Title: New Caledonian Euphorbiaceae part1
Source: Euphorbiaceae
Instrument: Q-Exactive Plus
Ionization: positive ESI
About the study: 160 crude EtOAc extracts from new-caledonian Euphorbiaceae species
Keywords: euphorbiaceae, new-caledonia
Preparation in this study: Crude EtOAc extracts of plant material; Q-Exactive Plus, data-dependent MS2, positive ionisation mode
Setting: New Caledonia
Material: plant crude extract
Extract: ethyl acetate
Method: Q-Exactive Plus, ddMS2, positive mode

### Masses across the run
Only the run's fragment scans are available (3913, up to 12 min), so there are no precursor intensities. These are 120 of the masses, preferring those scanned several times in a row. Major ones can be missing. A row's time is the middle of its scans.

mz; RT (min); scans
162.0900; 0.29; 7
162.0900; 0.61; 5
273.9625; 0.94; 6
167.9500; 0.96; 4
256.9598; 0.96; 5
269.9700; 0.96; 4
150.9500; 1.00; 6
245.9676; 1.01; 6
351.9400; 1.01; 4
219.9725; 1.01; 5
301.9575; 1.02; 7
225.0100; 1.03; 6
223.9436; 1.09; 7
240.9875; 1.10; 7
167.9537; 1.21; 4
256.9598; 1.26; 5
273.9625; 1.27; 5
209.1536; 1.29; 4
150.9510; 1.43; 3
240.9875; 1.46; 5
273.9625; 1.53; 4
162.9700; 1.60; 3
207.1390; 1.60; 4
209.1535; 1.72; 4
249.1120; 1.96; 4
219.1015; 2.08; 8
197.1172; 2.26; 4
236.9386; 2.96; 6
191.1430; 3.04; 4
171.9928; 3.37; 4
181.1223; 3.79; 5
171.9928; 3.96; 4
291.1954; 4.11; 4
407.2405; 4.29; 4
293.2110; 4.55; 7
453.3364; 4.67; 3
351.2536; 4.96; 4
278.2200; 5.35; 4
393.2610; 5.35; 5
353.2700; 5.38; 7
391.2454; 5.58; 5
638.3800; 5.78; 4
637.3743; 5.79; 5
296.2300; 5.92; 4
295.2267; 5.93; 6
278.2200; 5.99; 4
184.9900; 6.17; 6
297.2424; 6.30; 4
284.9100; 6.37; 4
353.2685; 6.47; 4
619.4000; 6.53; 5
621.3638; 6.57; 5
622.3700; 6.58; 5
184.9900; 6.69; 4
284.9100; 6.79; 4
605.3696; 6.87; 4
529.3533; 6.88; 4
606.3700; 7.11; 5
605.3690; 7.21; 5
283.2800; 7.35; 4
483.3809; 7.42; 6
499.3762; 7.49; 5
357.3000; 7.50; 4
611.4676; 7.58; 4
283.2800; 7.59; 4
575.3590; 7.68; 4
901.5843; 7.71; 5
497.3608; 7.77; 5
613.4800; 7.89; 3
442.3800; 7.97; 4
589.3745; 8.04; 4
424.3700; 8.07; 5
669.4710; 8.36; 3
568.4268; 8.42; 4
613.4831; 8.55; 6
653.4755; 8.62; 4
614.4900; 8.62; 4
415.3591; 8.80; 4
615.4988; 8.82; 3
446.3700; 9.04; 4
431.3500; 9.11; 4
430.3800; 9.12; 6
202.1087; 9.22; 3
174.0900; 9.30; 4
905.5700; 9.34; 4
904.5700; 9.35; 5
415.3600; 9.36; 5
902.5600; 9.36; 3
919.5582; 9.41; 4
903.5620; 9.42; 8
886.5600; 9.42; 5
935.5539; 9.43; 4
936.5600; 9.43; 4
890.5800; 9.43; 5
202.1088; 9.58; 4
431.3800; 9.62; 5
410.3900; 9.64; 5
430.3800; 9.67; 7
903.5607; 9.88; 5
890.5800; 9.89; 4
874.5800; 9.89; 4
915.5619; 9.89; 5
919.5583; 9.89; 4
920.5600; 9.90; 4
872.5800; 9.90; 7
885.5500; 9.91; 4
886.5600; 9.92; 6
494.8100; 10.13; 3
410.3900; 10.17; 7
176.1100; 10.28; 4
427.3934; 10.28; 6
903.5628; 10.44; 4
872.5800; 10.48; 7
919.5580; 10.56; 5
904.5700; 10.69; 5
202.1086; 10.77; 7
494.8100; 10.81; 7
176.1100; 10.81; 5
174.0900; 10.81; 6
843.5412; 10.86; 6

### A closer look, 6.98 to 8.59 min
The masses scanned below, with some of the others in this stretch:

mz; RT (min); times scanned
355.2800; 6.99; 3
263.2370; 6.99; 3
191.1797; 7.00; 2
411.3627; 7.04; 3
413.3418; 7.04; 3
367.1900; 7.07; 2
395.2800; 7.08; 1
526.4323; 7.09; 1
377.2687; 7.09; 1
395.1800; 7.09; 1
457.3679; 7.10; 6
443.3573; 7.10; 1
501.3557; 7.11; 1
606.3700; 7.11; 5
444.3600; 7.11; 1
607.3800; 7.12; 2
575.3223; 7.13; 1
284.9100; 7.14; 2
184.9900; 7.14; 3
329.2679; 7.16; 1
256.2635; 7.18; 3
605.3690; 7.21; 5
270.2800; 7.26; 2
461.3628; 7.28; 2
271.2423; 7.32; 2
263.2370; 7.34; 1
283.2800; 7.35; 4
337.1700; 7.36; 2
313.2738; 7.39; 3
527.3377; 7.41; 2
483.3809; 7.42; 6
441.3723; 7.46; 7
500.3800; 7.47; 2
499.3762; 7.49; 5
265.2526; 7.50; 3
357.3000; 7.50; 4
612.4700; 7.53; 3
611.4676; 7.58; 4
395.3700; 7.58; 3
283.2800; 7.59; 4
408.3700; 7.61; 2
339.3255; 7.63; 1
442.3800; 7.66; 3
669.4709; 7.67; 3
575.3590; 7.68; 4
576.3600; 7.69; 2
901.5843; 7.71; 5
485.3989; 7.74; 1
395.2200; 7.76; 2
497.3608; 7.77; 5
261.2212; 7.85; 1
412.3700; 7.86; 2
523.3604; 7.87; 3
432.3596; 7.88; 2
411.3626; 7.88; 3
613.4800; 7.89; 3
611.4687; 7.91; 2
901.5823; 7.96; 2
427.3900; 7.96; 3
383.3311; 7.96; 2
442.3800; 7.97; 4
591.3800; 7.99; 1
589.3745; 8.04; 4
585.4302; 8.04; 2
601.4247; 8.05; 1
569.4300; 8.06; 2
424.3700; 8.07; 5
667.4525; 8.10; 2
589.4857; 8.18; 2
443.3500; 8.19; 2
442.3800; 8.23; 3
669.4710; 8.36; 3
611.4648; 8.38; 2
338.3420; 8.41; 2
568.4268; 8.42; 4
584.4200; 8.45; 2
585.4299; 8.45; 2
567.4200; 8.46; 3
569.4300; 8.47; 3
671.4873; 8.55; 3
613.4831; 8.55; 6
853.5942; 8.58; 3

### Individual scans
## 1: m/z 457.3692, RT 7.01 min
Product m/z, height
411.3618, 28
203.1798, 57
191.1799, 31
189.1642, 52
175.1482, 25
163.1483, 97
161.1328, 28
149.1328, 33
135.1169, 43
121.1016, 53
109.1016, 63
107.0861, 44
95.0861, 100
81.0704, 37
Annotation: [M+H]+ of Ursolic acid (C30H48O3); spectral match. CC1CCC2(C(=O)O)CCC3(C)C(=CCC4C5(C)CCC(O)C(C)(C)C5CCC43C)C2C1C Alternative with the same formula: Oleanolic acid (CC1(C)CCC2(C(=O)O)CCC3(C)C(=CCC4C5(C)CCC(O)C(C)(C)C5CCC43C)C2C1).
Fragment ions: 411.3618 C29H47O+; 203.1798 C15H23+; 191.1799 C14H23+; 189.1642 C14H21+; 175.1482 C13H19+; 163.1483 C12H19+; 161.1328 C12H17+; 149.1328 C11H17+; 109.1016 C8H13+; 107.0861 C8H11+; 95.0861 C7H11+; 81.0704 C6H9+

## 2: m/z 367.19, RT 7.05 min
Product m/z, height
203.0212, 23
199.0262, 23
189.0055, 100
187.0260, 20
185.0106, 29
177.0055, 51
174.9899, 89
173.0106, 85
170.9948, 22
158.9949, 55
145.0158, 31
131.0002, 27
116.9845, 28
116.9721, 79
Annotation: Not annotated.

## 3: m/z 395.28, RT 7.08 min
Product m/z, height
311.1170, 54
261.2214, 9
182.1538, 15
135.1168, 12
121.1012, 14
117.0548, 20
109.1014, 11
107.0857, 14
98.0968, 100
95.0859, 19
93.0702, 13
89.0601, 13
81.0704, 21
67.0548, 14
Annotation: Fragments with one fitting formula: 117.0548 C5H9O3+, 109.1014 C8H13+, 107.0857 C8H11+, 98.0968 C6H12N+, 95.0859 C7H11+, 93.0702 C7H9+, 89.0601 C4H9O2+, 81.0704 C6H9+, 67.0548 C5H7+.

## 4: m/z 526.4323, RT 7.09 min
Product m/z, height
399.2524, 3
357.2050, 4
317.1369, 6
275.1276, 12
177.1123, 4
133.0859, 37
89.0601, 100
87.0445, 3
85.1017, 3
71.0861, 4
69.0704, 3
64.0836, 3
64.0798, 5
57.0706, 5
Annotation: Fragments with one fitting formula: 89.0601 C4H9O2+. Commonly read as 89.0601 (polyethylene glycol unit), though other structures fit.

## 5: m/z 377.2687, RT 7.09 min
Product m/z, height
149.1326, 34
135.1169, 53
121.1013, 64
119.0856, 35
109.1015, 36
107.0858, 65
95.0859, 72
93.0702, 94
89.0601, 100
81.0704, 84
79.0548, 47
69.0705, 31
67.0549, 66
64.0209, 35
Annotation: Fragments with one fitting formula: 149.1326 C11H17+, 119.0856 C9H11+, 109.1015 C8H13+, 107.0858 C8H11+, 95.0859 C7H11+, 93.0702 C7H9+, 89.0601 C4H9O2+, 81.0704 C6H9+, 79.0548 C6H7+, 69.0705 C5H9+. Commonly read as 89.0601 (polyethylene glycol unit), though other structures fit.

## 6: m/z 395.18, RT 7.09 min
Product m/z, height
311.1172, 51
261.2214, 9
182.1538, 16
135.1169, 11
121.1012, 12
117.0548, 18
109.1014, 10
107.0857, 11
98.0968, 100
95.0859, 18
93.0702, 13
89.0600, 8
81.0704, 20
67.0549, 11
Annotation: Fragments with one fitting formula: 117.0548 C5H9O3+, 109.1014 C8H13+, 107.0857 C8H11+, 98.0968 C6H12N+, 95.0859 C7H11+, 93.0702 C7H9+, 89.0600 C4H9O2+, 81.0704 C6H9+.

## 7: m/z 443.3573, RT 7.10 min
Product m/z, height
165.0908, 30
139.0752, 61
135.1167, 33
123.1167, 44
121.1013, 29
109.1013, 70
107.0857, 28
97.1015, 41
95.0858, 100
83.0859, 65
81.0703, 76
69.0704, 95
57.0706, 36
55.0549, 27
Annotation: Fragments with one fitting formula: 123.1167 C9H15+, 109.1013 C8H13+, 107.0857 C8H11+, 97.1015 C7H13+, 95.0858 C7H11+, 83.0859 C6H11+, 81.0703 C6H9+, 69.0704 C5H9+.

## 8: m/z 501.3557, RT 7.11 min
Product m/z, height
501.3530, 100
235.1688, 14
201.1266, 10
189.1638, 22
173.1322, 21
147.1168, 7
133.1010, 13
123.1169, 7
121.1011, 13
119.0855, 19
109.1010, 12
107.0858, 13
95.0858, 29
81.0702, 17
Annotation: Fragments with one fitting formula: 173.1322 C13H17+, 147.1168 C11H15+, 123.1169 C9H15+, 119.0855 C9H11+, 109.1010 C8H13+, 107.0858 C8H11+, 95.0858 C7H11+, 81.0702 C6H9+.

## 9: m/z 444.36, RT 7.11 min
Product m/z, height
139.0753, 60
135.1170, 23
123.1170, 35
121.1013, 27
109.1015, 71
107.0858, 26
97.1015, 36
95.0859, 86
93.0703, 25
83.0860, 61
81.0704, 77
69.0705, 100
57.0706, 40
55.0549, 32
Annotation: Fragments with one fitting formula: 123.1170 C9H15+, 109.1015 C8H13+, 107.0858 C8H11+, 97.1015 C7H13+, 95.0859 C7H11+, 93.0703 C7H9+, 83.0860 C6H11+, 81.0704 C6H9+, 69.0705 C5H9+.

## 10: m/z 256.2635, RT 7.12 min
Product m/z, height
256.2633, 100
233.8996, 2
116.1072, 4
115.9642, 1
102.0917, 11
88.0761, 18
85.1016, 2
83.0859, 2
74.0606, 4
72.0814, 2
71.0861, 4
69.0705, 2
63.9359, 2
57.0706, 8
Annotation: Fragments with one fitting formula: 116.1072 C6H14NO+, 102.0917 C5H12NO+, 88.0761 C4H10NO+, 85.1016 C6H13+, 83.0859 C6H11+, 74.0606 C3H8NO+, 72.0814 C4H10N+, 71.0861 C5H11+, 69.0705 C5H9+.

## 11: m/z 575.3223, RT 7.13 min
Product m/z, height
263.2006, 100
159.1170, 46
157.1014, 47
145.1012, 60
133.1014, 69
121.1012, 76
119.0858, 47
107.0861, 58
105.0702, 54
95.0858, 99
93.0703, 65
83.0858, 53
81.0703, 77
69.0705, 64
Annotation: Fragments with one fitting formula: 159.1170 C12H15+, 157.1014 C12H13+, 145.1012 C11H13+, 119.0858 C9H11+, 107.0861 C8H11+, 105.0702 C8H9+, 95.0858 C7H11+, 93.0703 C7H9+, 83.0858 C6H11+, 81.0703 C6H9+.

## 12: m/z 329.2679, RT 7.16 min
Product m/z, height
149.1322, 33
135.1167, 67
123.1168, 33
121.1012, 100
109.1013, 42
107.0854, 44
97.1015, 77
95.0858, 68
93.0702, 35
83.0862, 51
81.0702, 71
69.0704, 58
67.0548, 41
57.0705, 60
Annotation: MG 16:1, C19H36O4, [M+H]+ (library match). Double-bond position and branching are not determined.
Fragment ions: 149.1322 C11H17+; 123.1168 C9H15+; 109.1013 C8H13+; 107.0854 C8H11+; 97.1015 C7H13+; 95.0858 C7H11+; 93.0702 C7H9+; 83.0862 C6H11+; 81.0702 C6H9+; 69.0704 C5H9+; 67.0548 C5H7+; 57.0705 C4H9+

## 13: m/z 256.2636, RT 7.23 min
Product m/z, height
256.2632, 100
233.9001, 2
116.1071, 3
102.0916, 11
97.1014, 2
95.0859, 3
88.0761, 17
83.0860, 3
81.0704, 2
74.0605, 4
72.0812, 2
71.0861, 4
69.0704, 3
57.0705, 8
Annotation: Putatively Palmitamide (C16H33NO, [M+H]+): CCCCCCCCCCCCCCCC(N)=O Lipid shorthand: FA 16:0 amide. Branching and double-bond position are not determined by this spectrum. Belongs to Lipids and lipid-like molecules / Fatty Acyls.
Fragment ions: 256.2632 C16H34NO+ precursor; 116.1071 C6H14NO+; 102.0916 C5H12NO+; 97.1014 C7H13+; 95.0859 C7H11+; 88.0761 C4H10NO+; 83.0860 C6H11+; 81.0704 C6H9+; 74.0605 C3H8NO+; 72.0812 C4H10N+; 71.0861 C5H11+; 69.0704 C5H9+; 57.0705 C4H9+

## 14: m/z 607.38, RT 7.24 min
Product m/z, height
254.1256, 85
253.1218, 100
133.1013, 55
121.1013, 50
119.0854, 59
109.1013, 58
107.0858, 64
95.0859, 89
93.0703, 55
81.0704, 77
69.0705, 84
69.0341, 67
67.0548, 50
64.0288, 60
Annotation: Fragments with one fitting formula: 119.0854 C9H11+, 109.1013 C8H13+, 107.0858 C8H11+, 95.0859 C7H11+, 93.0703 C7H9+, 81.0704 C6H9+, 69.0341 C4H5O+, 67.0548 C5H7+.

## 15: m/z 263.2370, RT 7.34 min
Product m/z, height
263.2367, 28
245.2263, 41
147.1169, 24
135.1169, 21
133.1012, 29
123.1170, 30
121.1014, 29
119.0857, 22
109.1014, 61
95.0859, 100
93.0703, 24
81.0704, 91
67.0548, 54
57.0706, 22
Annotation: Level 2: 2,4,6-Tri-tert-butylphenol | C18H30O | [M+H]+ | CC(C)(C)c1cc(C(C)(C)C)c(O)c(C(C)(C)C)c1.
Fragment ions: 263.2367 C18H31O+ precursor; 245.2263 C18H29+; 147.1169 C11H15+; 123.1170 C9H15+; 119.0857 C9H11+; 109.1014 C8H13+; 95.0859 C7H11+; 93.0703 C7H9+; 81.0704 C6H9+; 67.0548 C5H7+; 57.0706 C4H9+

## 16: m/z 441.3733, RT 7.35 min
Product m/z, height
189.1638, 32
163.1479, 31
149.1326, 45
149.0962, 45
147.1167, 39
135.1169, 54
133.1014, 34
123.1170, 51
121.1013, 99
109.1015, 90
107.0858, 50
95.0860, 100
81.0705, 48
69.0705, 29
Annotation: C30H48O2, seen as [M+H]+. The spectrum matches 22-Hydoxy-2-hopen-1-one, CC(C)(O)C1CCC2(C)C1CCC1(C)C2CCC2C3(C)C(=O)C=CC(C)(C)C3CCC21C (MSI level 2). Ambiguous: 11-oxo-alpha-amyrin (CC1CCC2(C)CCC3(C)C(=CC(=O)C4C5(C)CCC(O)C(C)(C)C5CCC43C)C2C1C) fits too.
Fragment ions: 189.1638 C14H21+; 163.1479 C12H19+; 149.1326 C11H17+; 149.0962 C10H13O+; 147.1167 C11H15+; 123.1170 C9H15+; 109.1015 C8H13+; 107.0858 C8H11+; 95.0860 C7H11+; 81.0705 C6H9+; 69.0705 C5H9+

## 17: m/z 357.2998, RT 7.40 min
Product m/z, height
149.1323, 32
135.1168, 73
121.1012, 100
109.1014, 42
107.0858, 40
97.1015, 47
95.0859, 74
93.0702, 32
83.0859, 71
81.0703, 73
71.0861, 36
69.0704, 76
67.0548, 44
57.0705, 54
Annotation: [M+H]+ of MG 18:1, C21H40O4; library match, given at the level the spectrum supports. (monoacylglycerol).
Fragment ions: 149.1323 C11H17+; 109.1014 C8H13+; 107.0858 C8H11+; 97.1015 C7H13+; 95.0859 C7H11+; 93.0702 C7H9+; 83.0859 C6H11+; 81.0703 C6H9+; 71.0861 C5H11+; 69.0704 C5H9+; 67.0548 C5H7+; 57.0705 C4H9+

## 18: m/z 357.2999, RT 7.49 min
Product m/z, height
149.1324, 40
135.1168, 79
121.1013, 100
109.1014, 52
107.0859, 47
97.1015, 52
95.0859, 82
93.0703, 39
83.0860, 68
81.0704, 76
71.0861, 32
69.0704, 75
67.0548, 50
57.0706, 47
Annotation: Lipid MG 18:1 (C21H40O4, [M+H]+), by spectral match. Double-bond position and branching are not determined.
Fragment ions: 149.1324 C11H17+; 109.1014 C8H13+; 107.0859 C8H11+; 97.1015 C7H13+; 95.0859 C7H11+; 93.0703 C7H9+; 83.0860 C6H11+; 81.0704 C6H9+; 71.0861 C5H11+; 69.0704 C5H9+; 67.0548 C5H7+; 57.0706 C4H9+

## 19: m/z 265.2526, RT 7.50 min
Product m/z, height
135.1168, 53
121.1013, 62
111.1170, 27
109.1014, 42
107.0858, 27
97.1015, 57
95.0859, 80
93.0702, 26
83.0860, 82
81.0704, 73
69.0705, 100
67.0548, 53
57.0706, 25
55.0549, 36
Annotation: C18H34O2, seen as [M+H-H2O]+: FA 18:1. Double-bond position and branching are not determined. Compound class: fatty acid.
Fragment ions: 111.1170 C8H15+; 109.1014 C8H13+; 107.0858 C8H11+; 97.1015 C7H13+; 95.0859 C7H11+; 93.0702 C7H9+; 83.0860 C6H11+; 81.0704 C6H9+; 69.0705 C5H9+; 67.0548 C5H7+; 57.0706 C4H9+; 55.0549 C4H7+

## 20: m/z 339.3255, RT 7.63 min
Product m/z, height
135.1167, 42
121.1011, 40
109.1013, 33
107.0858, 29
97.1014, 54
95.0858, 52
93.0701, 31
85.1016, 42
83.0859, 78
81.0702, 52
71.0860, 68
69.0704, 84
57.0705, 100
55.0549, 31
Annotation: [M+H]+ of FA 22:1, C22H42O2; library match, given at the level the spectrum supports. Belongs to fatty acid.
Fragment ions: 109.1013 C8H13+; 107.0858 C8H11+; 97.1014 C7H13+; 95.0858 C7H11+; 93.0701 C7H9+; 85.1016 C6H13+; 83.0859 C6H11+; 81.0702 C6H9+; 71.0860 C5H11+; 69.0704 C5H9+; 57.0705 C4H9+; 55.0549 C4H7+

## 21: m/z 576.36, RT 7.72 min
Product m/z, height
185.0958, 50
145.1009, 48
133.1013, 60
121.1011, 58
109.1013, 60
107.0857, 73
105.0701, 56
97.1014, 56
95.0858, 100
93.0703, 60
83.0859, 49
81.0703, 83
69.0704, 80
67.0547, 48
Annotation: Fragments with one fitting formula: 145.1009 C11H13+, 109.1013 C8H13+, 107.0857 C8H11+, 105.0701 C8H9+, 97.1014 C7H13+, 95.0858 C7H11+, 93.0703 C7H9+, 83.0859 C6H11+, 81.0703 C6H9+, 69.0704 C5H9+, 67.0547 C5H7+.

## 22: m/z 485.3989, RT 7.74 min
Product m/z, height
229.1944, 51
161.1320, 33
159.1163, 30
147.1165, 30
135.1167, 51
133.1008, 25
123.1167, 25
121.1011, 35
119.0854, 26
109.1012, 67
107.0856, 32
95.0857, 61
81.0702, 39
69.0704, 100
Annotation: Level 3: C32H52O3 | [M+H]+ | 4,5,9,9,13,20,20-heptamethyl-24-oxahexacyclo[17.3.2.0<1,18>.0<4,17>.0<5,14>.0< 8,13>]tetracos-10-yl acetate or isomer | CC(=O)OC1CCC2(C)C(CCC3(C)C2CCC2C4C5OCC4(CCC5(C)C)CCC23C)C1(C)C.
Fragment ions: 161.1320 C12H17+; 159.1163 C12H15+; 147.1165 C11H15+; 123.1167 C9H15+; 119.0854 C9H11+; 109.1012 C8H13+; 107.0856 C8H11+; 95.0857 C7H11+; 81.0702 C6H9+; 69.0704 C5H9+

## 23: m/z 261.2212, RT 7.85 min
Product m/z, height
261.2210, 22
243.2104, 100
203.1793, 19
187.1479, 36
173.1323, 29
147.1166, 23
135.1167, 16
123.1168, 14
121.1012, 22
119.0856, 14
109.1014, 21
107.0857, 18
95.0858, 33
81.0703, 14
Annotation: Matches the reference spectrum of FA 18:3: C18H30O2, ion [M+H-H2O]+.
Fragment ions: 261.2210 C18H29O+ precursor; 243.2104 C18H27+; 203.1793 C15H23+; 187.1479 C14H19+; 173.1323 C13H17+; 147.1166 C11H15+; 123.1168 C9H15+; 119.0856 C9H11+; 109.1014 C8H13+; 107.0857 C8H11+; 95.0858 C7H11+; 81.0703 C6H9+

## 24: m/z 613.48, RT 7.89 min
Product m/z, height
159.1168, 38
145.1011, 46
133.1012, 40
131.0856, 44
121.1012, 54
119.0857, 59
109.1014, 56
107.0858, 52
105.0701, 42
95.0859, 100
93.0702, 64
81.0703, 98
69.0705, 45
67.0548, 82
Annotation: [M+H]+ of DG 36:6, C39H64O5; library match, given at the level the spectrum supports.
Fragment ions: 159.1168 C12H15+; 145.1011 C11H13+; 131.0856 C10H11+; 119.0857 C9H11+; 109.1014 C8H13+; 107.0858 C8H11+; 105.0701 C8H9+; 95.0859 C7H11+; 93.0702 C7H9+; 81.0703 C6H9+; 69.0705 C5H9+; 67.0548 C5H7+

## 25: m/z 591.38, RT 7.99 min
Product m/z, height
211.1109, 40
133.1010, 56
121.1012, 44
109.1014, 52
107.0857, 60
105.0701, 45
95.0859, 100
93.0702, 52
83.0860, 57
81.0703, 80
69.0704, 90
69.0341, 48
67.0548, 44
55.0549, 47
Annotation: Fragments with one fitting formula: 109.1014 C8H13+, 107.0857 C8H11+, 105.0701 C8H9+, 95.0859 C7H11+, 93.0702 C7H9+, 83.0860 C6H11+, 81.0703 C6H9+, 69.0704 C5H9+, 69.0341 C4H5O+, 67.0548 C5H7+.

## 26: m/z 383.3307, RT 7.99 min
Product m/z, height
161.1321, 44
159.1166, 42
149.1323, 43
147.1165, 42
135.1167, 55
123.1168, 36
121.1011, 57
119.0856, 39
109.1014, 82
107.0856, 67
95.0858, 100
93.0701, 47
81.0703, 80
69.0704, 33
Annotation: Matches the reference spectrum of 24-oxocholesterol (LMST01010133). Formula C27H44O2, ion [M+H-H2O]+, structure CC(C)C(=O)CCC(C)C1CCC2C3CC=C4CC(O)CCC4(C)C3CCC12C. Isomers are not excluded. Compound class: Lipids and lipid-like molecules > Steroids and steroid derivatives.
Fragment ions: 161.1321 C12H17+; 159.1166 C12H15+; 149.1323 C11H17+; 147.1165 C11H15+; 123.1168 C9H15+; 119.0856 C9H11+; 109.1014 C8H13+; 107.0856 C8H11+; 95.0858 C7H11+; 93.0701 C7H9+; 81.0703 C6H9+; 69.0704 C5H9+

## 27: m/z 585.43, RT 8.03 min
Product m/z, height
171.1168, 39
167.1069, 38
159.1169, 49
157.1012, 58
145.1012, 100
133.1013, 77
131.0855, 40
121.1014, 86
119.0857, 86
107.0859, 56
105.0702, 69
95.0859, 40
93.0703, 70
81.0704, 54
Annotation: Level 3: C40H56O3 | [M+H]+ | Antheraxanthin or isomer | CC(C=CC=C(C)C=CC1=C(C)CC(O)CC1(C)C)=CC=CC=C(C)C=CC=C(C)C=CC12OC1(C)CC(O)CC2(C)C.
Fragment ions: 171.1168 C13H15+; 159.1169 C12H15+; 157.1012 C12H13+; 145.1012 C11H13+; 131.0855 C10H11+; 119.0857 C9H11+; 107.0859 C8H11+; 105.0702 C8H9+; 95.0859 C7H11+; 93.0703 C7H9+

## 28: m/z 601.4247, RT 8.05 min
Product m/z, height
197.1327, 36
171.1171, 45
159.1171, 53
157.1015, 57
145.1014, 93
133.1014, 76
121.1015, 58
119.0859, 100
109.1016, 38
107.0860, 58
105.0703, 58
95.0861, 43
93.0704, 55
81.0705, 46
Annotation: Tentative: Nostoxanthin (C40H56O4, [M+H]+), CC(C=CC=C(C)C=CC1=C(C)CC(O)C(O)C1(C)C)=CC=CC=C(C)C=CC=C(C)C=CC1=C(C)CC(O)C(O)C1(C)C, or a close isomer. Belongs to Lipids and lipid-like molecules > Prenol lipids.
Fragment ions: 197.1327 C15H17+; 171.1171 C13H15+; 159.1171 C12H15+; 157.1015 C12H13+; 145.1014 C11H13+; 119.0859 C9H11+; 109.1016 C8H13+; 107.0860 C8H11+; 105.0703 C8H9+; 95.0861 C7H11+; 93.0704 C7H9+

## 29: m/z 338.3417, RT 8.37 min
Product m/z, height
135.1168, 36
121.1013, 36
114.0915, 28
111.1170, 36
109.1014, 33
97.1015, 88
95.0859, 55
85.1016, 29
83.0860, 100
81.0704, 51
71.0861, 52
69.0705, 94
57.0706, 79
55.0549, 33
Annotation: Lipid FA 22:1 amide (C22H43NO, [M+H]+), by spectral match.
Fragment ions: 114.0915 C6H12NO+; 111.1170 C8H15+; 109.1014 C8H13+; 97.1015 C7H13+; 95.0859 C7H11+; 85.1016 C6H13+; 83.0860 C6H11+; 81.0704 C6H9+; 71.0861 C5H11+; 69.0705 C5H9+; 57.0706 C4H9+; 55.0549 C4H7+

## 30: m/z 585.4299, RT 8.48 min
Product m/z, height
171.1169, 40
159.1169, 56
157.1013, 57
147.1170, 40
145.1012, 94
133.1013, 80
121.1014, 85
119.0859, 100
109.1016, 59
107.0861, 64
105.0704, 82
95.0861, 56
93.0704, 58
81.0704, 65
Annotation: Tentative: Antheraxanthin (C40H56O3, [M+H]+), CC(C=CC=C(C)C=CC1=C(C)CC(O)CC1(C)C)=CC=CC=C(C)C=CC=C(C)C=CC12OC1(C)CC(O)CC2(C)C, or a close isomer. Compound class: Prenol lipids.
Fragment ions: 171.1169 C13H15+; 159.1169 C12H15+; 157.1013 C12H13+; 147.1170 C11H15+; 145.1012 C11H13+; 119.0859 C9H11+; 109.1016 C8H13+; 107.0861 C8H11+; 105.0704 C8H9+; 95.0861 C7H11+; 93.0704 C7H9+

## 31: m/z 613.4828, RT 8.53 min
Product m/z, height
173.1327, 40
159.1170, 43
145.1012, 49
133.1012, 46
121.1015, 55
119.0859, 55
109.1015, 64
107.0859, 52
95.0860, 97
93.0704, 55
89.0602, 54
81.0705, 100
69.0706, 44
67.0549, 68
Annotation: DG 36:6, C39H64O5, [M+H]+ (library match).
Fragment ions: 173.1327 C13H17+; 159.1170 C12H15+; 145.1012 C11H13+; 119.0859 C9H11+; 109.1015 C8H13+; 107.0859 C8H11+; 95.0860 C7H11+; 93.0704 C7H9+; 81.0705 C6H9+; 69.0706 C5H9+; 67.0549 C5H7+

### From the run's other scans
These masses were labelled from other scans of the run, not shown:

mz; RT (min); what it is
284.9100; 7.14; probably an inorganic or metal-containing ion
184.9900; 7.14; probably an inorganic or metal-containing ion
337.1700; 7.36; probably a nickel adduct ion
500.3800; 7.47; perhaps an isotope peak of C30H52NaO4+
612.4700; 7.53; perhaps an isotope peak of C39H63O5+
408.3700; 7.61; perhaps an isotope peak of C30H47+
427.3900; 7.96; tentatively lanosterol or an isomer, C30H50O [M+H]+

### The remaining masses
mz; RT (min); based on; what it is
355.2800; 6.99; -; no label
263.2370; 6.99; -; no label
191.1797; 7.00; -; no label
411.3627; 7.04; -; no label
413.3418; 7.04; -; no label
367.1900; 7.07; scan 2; no label
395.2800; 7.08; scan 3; no label
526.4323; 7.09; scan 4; no label
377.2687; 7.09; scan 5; no label
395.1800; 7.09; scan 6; no label
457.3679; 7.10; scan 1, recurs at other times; putatively Ursolic acid or an isomer, C30H48O3 [M+H]+ (perhaps background, or a peak's tail)
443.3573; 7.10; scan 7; no label
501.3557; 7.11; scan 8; no label
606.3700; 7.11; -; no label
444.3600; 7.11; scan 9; no label
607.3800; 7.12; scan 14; no label
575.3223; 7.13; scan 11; no label
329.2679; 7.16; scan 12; putatively MG 16:1, C19H36O4 [M+H]+
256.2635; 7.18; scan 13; putatively Palmitamide or an isomer, C16H33NO [M+H]+, usually a lab contaminant
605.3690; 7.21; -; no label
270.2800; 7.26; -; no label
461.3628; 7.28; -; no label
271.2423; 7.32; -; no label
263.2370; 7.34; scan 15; putatively 2,4,6-Tri-tert-butylphenol, C18H30O [M+H]+, usually a lab contaminant
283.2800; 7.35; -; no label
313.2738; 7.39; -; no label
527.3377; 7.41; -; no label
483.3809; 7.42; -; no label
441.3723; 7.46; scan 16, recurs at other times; putatively 22-Hydoxy-2-hopen-1-one or an isomer, C30H48O2 [M+H]+ (perhaps background, or a peak's tail)
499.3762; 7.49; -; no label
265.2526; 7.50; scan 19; putatively FA 18:1, C18H34O2 [M+H-H2O]+
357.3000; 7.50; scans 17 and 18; putatively MG 18:1, C21H40O4 [M+H]+
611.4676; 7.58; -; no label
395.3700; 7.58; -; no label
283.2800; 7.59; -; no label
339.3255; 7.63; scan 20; putatively FA 22:1, C22H42O2 [M+H]+
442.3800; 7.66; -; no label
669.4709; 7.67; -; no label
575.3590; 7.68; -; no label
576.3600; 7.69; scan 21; no label
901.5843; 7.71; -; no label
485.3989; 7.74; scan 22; tentatively 4,5,9,9,13,20,20-heptamethyl-24-oxahexacyclo[17.3.2.0<1,18>.0<4,17>.0<5,14>.0< 8,13>]tetracos-10-yl acetate or an isomer, C32H52O3 [M+H]+
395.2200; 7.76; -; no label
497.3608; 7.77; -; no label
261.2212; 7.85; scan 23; putatively FA 18:3, C18H30O2 [M+H-H2O]+
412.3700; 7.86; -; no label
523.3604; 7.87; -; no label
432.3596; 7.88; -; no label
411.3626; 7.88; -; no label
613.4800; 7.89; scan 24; putatively DG 36:6, C39H64O5 [M+H]+
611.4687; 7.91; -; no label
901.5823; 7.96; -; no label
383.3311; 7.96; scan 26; putatively 24-oxocholesterol (LMST01010133), C27H44O2 [M+H-H2O]+
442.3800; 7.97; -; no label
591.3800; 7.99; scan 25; no label
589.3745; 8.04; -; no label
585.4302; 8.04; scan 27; tentatively Antheraxanthin or an isomer, C40H56O3 [M+H]+
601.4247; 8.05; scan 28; tentatively Nostoxanthin or an isomer, C40H56O4 [M+H]+
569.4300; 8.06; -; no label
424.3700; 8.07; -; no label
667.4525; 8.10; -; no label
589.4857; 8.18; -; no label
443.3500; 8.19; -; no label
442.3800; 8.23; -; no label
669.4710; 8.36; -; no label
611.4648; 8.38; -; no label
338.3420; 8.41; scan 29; putatively FA 22:1 amide, C22H43NO [M+H]+, usually a lab contaminant
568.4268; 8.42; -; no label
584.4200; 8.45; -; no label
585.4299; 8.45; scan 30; tentatively Antheraxanthin or an isomer, C40H56O3 [M+H]+
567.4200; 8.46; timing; probably [M+H-H2O]+ of the molecule that gives 585.4299 (tentatively Antheraxanthin or an isomer)
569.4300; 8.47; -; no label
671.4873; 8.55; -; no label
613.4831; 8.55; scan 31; putatively DG 36:6, C39H64O5 [M+H]+
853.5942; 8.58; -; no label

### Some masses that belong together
- At 8.45 min, 2 masses probably come from one molecule, tentatively Antheraxanthin or an isomer (C40H56O3): 585.4299 [M+H]+ and 567.4200 [M+H-H2O]+.